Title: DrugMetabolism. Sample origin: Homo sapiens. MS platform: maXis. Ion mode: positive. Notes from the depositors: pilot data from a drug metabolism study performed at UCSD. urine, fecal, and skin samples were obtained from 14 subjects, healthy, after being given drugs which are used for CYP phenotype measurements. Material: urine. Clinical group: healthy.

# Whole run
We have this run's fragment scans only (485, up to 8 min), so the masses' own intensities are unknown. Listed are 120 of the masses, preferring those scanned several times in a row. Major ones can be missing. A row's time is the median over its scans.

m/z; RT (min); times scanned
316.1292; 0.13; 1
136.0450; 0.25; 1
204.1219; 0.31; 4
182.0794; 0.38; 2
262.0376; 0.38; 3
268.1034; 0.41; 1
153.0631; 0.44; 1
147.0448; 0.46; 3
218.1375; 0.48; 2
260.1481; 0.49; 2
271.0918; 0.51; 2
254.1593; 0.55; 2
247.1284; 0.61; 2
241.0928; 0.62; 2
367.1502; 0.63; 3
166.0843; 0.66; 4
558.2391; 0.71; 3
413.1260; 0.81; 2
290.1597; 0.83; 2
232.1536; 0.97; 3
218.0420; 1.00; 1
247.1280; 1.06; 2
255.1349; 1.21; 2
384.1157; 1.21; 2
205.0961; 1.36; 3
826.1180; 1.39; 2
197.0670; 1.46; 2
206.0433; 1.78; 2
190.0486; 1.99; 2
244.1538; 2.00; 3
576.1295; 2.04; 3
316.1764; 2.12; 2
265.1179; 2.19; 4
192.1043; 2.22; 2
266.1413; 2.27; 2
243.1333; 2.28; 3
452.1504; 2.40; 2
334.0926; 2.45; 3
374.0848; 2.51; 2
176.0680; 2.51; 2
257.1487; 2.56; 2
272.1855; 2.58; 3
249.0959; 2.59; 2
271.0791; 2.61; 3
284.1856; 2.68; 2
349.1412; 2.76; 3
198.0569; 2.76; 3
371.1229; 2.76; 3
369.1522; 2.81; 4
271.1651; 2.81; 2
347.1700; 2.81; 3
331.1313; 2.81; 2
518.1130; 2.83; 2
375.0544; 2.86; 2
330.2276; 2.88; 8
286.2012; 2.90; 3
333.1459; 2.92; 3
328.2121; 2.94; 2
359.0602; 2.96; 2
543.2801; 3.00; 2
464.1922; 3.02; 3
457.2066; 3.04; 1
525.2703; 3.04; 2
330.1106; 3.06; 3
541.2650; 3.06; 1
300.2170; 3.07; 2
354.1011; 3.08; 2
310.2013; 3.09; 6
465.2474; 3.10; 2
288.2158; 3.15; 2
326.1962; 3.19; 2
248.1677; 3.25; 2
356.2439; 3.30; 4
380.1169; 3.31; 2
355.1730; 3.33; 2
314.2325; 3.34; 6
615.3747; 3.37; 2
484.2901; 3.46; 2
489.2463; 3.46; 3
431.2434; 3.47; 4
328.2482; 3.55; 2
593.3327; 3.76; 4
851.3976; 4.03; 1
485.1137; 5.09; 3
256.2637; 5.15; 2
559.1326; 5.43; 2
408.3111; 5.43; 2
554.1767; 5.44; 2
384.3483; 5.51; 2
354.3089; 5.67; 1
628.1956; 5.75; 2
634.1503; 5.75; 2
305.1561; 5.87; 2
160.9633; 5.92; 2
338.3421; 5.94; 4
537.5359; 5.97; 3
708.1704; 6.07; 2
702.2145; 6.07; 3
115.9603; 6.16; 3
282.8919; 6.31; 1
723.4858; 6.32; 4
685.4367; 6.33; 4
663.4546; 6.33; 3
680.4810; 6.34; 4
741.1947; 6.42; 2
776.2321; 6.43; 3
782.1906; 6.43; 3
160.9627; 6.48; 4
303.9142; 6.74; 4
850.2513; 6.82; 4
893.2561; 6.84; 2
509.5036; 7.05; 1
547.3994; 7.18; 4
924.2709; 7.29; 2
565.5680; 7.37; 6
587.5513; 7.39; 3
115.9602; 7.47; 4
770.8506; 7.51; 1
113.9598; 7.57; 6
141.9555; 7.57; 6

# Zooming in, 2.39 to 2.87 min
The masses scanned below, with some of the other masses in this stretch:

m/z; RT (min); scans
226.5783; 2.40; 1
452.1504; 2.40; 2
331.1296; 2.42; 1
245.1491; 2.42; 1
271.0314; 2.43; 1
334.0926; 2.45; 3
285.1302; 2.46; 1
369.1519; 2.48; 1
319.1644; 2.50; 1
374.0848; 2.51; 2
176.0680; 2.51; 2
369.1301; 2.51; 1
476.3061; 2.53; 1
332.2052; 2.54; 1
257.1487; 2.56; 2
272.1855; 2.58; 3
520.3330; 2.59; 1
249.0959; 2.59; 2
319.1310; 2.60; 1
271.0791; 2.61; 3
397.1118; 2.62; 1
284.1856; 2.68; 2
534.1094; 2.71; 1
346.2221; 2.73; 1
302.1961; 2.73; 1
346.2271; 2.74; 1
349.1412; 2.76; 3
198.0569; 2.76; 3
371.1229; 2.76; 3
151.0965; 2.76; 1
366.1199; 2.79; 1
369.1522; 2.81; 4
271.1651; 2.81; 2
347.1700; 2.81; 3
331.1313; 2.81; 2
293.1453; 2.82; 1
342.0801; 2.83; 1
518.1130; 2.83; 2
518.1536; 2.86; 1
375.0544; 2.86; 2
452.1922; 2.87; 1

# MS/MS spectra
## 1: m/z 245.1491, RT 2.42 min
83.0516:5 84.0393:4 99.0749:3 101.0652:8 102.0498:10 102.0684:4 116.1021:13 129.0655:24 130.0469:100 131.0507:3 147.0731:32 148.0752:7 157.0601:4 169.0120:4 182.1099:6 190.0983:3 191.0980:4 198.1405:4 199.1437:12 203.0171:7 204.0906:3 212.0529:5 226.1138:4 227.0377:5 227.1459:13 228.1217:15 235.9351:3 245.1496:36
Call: Losses from the precursor: NH3 to 228.1217, CH2O2 to 199.1437. Ion formula C11H21N2O4+; adduct and structure open. Some main peaks are unassigned, so the spectrum may be mixed.

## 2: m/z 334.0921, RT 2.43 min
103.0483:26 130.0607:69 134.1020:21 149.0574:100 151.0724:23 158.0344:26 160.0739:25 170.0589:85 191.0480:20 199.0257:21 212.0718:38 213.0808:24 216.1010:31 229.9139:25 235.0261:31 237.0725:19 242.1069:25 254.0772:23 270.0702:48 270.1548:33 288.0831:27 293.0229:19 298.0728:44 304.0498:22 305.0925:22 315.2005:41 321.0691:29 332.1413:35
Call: Losses from the precursor: CH2O2 to 288.0831. Ion formula probably C16H16NO7+. This scan alone may not settle the call. Confidence 0.79.

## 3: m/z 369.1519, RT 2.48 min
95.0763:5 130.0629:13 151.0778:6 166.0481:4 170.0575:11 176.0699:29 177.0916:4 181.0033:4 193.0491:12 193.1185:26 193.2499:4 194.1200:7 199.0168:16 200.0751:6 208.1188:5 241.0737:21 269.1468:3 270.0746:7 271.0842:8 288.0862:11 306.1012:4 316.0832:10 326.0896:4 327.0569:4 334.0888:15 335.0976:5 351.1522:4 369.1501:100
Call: Losses from the precursor: C6H8O6 to 193.1185. Ion formula probably C16H26NaO8+. The call may need more than this one scan.

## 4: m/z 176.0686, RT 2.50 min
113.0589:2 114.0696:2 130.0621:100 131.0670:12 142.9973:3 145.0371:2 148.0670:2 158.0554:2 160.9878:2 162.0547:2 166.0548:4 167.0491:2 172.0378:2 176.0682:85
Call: Losses from the precursor: CH2O2 to 130.0621. Ion formula C10H10NO2+; adduct and structure open. This scan alone may not settle the call.

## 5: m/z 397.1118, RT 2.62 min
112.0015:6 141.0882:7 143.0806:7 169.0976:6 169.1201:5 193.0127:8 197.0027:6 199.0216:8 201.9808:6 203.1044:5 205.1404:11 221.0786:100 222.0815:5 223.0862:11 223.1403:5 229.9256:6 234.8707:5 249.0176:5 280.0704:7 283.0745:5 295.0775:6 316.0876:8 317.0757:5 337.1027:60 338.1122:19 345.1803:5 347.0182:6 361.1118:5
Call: Losses from the precursor: C6H8O6 to 221.0786. Ion formula probably C16H22NaO10+. This scan alone may not settle the call.

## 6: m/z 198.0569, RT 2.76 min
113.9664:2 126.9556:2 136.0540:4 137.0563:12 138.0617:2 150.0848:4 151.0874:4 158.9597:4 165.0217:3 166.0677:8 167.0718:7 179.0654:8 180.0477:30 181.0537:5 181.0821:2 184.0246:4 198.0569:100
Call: Ion formula C9H12NO2S+; adduct and structure open. This scan alone may not settle the call.

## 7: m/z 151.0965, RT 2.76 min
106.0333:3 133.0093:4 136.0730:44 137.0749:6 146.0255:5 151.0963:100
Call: Ion formula probably C6H15O4+. This scan alone may not settle the call. Confidence 0.72.
Structure candidates for C6H14O4 [M+H]+, most likely first:
- Triethylene glycol, OCCOCCOCCO 9%
- 4-(hydroxymethyl)pentane-1,2,5-triol, OCC(O)CC(CO)CO 3%
- something else 88%

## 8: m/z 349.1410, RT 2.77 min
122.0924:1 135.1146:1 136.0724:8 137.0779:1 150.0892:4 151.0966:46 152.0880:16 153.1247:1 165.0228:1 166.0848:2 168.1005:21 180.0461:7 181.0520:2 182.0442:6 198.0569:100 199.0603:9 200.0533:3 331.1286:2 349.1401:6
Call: Ion formula probably C20H22NaO4+. This ion alone may not settle the call. Some main peaks are unassigned, so the spectrum may be mixed.

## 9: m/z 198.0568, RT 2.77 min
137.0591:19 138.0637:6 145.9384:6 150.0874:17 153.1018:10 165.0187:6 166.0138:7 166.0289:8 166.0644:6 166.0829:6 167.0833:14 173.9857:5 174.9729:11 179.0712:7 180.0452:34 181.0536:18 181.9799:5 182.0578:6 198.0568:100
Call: Losses from the precursor: H2O to 180.0452, CH4O to 166.0289. Ion formula C9H12NO2S+; adduct and structure open. This scan alone may not settle the call.

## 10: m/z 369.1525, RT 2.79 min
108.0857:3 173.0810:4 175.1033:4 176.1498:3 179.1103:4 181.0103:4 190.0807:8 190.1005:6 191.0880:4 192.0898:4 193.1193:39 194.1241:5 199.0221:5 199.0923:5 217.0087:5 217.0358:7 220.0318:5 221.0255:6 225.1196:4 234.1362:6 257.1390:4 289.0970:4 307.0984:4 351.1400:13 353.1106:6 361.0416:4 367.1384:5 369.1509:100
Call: Losses from the precursor: H2O to 351.1400, C6H8O6 to 193.1193. Ion formula probably C16H26NaO8+. Confidence 0.52.

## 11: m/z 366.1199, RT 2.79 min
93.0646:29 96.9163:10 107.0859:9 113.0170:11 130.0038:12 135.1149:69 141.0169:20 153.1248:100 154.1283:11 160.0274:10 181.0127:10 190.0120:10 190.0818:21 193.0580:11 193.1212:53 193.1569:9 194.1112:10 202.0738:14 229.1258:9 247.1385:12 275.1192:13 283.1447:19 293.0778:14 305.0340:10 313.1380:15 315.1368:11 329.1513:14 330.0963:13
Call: Losses from the precursor: 2 H2O to 330.0963. Ion formula probably C17H20NO8+. This scan alone may not settle the call.

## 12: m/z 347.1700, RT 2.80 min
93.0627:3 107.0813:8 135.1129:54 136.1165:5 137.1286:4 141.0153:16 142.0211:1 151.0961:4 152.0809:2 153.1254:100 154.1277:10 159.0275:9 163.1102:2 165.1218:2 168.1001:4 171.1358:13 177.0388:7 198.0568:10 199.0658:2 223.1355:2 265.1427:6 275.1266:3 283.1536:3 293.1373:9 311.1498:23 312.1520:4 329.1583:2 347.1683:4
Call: Losses from the precursor: 2 H2O to 311.1498, C6H8O6 to 171.1358. C16H27O8+; most likely C16H26O8 as [M+H]+. No structure assigned. Confidence 0.72.

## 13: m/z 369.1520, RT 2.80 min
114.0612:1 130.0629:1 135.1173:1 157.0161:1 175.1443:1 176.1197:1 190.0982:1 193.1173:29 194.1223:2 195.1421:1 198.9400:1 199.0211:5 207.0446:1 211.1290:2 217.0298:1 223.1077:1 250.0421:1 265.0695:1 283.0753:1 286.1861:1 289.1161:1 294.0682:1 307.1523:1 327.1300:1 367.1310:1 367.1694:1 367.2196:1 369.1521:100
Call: Appears at about the same time as scan 12, and together they fit one molecule, C16H26O8, as [M+H]+ there and [M+Na]+ here. The ion is then C16H26NaO8+.

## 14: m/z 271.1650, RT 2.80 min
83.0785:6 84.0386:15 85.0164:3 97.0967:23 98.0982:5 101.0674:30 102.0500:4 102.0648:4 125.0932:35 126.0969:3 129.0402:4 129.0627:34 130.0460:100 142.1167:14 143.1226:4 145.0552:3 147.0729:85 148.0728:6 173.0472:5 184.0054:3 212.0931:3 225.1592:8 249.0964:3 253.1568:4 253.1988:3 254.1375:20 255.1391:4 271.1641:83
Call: Losses from the precursor: NH3 to 254.1375. Ion formula C13H23N2O4+; adduct and structure open. This scan alone may not settle the call. Some main peaks are unassigned, so the spectrum may be mixed.

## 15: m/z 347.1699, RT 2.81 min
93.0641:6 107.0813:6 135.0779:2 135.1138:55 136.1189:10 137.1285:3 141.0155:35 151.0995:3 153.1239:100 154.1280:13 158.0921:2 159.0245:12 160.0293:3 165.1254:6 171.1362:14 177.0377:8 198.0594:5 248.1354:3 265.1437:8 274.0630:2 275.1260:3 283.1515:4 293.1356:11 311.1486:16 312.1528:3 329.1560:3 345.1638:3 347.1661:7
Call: Losses from the precursor: 2 H2O to 311.1486, 3 H2O to 293.1356, C6H8O6 to 171.1362. C16H27O8+; most likely C16H26O8 as [M+H]+. No structure assigned. Some main peaks are unassigned, so the spectrum may be mixed.

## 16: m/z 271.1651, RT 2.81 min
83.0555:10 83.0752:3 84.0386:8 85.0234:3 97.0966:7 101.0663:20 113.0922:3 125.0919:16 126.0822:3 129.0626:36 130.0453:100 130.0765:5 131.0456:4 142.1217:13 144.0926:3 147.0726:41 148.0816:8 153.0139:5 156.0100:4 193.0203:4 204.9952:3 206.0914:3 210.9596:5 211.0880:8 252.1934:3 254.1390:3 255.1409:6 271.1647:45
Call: Losses from the precursor: C5H7NO3 to 142.1217. Ion formula C13H23N2O4+; adduct and structure open. This scan alone may not settle the call. Some main peaks are unassigned, so the spectrum may be mixed.

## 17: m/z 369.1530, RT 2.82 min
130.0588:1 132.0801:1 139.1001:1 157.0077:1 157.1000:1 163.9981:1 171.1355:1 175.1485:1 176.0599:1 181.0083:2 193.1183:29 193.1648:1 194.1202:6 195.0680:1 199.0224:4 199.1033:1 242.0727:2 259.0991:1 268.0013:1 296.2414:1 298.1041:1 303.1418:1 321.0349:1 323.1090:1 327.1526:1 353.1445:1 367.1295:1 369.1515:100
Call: Comes out with scan 12, and the two masses fit one molecule, C16H26O8, as [M+H]+ there and [M+Na]+ here. That would make the ion C16H26NaO8+.

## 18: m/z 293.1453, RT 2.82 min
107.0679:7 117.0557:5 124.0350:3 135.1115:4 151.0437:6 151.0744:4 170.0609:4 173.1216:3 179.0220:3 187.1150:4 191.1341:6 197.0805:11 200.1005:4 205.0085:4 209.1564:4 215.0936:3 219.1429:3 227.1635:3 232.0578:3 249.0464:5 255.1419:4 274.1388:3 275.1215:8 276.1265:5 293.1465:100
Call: Losses from the precursor: C2H2O3 to 219.1429. Ion formula probably C13H22N2NaO4+. This scan alone may not settle the call.

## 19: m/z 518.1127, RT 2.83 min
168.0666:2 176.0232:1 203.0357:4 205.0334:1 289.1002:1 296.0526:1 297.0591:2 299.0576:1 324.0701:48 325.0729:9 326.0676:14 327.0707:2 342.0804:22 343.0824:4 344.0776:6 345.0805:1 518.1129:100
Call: Losses from the precursor: C6H8O6 to 342.0804. [M+H]+ of C24H21ClFN3O7; a weak lead is 1-hydroxymidazolam beta-glucuronide, O=C(O)C1OC(OCc2ncc3n2-c2ccc(Cl)cc2C(c2ccccc2F)=NC3)C(O)C(O)C1O or something close to it. Confidence 0.67. Likely class: Benzodiazepines.

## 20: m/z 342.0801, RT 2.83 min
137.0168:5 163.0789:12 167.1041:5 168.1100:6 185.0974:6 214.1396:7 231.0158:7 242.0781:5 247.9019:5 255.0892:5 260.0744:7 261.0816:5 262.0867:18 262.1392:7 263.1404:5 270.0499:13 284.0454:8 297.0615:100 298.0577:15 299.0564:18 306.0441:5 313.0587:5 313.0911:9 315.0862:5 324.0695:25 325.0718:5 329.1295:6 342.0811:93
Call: Losses from the precursor: H2O to 324.0695. Ion formula probably C18H14ClFN3O+. This scan alone may not settle the call.

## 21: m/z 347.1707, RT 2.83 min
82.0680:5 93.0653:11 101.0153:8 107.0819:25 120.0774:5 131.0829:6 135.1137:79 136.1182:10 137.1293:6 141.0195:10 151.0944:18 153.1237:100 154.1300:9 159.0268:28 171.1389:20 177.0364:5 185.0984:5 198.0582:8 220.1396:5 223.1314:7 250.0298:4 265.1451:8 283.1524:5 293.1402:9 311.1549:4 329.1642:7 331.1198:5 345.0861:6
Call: Losses from the precursor: C6H8O6 to 171.1389. Ion formula probably C16H27O8+. This scan alone may not settle the call. Some main peaks are unassigned, so the spectrum may be mixed.

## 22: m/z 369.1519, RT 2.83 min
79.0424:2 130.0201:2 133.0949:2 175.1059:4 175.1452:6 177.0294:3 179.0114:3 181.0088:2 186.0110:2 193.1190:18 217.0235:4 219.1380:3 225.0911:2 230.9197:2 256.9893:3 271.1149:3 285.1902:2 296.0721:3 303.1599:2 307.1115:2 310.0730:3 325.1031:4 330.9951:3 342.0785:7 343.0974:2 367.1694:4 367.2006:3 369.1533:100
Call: Comes out with scan 12, and together they fit one molecule, C16H26O8, as [M+H]+ there and [M+Na]+ here. So this ion is probably C16H26NaO8+.

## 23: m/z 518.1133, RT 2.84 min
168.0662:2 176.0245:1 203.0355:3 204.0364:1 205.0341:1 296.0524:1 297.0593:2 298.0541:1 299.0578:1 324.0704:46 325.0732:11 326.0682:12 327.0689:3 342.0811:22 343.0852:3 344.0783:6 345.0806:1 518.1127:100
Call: Losses from the precursor: C6H8O6 to 342.0811. Ion formula C24H22ClFN3O7+; adduct and structure open.

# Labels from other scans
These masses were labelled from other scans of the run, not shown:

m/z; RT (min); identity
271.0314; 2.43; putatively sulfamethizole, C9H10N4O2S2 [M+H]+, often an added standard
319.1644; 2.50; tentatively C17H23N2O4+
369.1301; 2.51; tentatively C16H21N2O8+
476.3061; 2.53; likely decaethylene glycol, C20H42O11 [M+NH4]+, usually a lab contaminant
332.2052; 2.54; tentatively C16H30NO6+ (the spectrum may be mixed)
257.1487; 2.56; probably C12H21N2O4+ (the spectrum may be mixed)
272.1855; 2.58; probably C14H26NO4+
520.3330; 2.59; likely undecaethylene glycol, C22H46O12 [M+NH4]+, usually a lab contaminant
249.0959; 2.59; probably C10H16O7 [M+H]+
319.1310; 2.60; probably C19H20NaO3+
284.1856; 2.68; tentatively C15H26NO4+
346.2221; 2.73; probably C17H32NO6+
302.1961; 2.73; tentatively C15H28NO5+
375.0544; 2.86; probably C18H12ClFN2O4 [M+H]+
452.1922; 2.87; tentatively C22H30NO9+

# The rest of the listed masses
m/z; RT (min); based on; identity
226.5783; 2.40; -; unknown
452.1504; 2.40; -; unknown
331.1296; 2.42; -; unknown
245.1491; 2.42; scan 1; probably C11H21N2O4+ (the spectrum may be mixed)
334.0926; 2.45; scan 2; tentatively C16H16NO7+
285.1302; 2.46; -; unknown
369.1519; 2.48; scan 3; tentatively C16H26NaO8+
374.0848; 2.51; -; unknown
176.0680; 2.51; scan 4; probably C10H10NO2+
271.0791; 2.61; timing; probably [M+Na]+ of the molecule that gives 249.0959 (C10H16O7)
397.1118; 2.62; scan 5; tentatively C16H22NaO10+
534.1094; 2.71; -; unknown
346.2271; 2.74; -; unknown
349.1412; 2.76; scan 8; tentatively C20H22NaO4+ (the spectrum may be mixed)
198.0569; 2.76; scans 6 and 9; probably C9H12NO2S+
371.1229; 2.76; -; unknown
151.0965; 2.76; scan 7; tentatively C6H15O4+
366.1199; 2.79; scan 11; tentatively C17H20NO8+
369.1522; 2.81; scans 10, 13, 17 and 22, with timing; probably [M+Na]+ of the molecule that gives 347.1700 (C16H26O8)
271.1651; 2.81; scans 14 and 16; probably C13H23N2O4+ (the spectrum may be mixed)
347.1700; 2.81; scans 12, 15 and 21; probably C16H26O8 [M+H]+
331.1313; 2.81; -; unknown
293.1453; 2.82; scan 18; tentatively C13H22N2NaO4+
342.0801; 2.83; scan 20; tentatively C18H14ClFN3O+
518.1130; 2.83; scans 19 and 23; tentatively 1-hydroxymidazolam beta-glucuronide or an isomer, C24H21ClFN3O7 [M+H]+
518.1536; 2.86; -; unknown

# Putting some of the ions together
- At 2.59 min, 2 masses probably come from one molecule, C10H16O7: 249.0959 [M+H]+ and 271.0791 [M+Na]+.
- At 2.81 min, 2 masses probably come from one molecule, C16H26O8: 347.1700 [M+H]+ and 369.1522 [M+Na]+.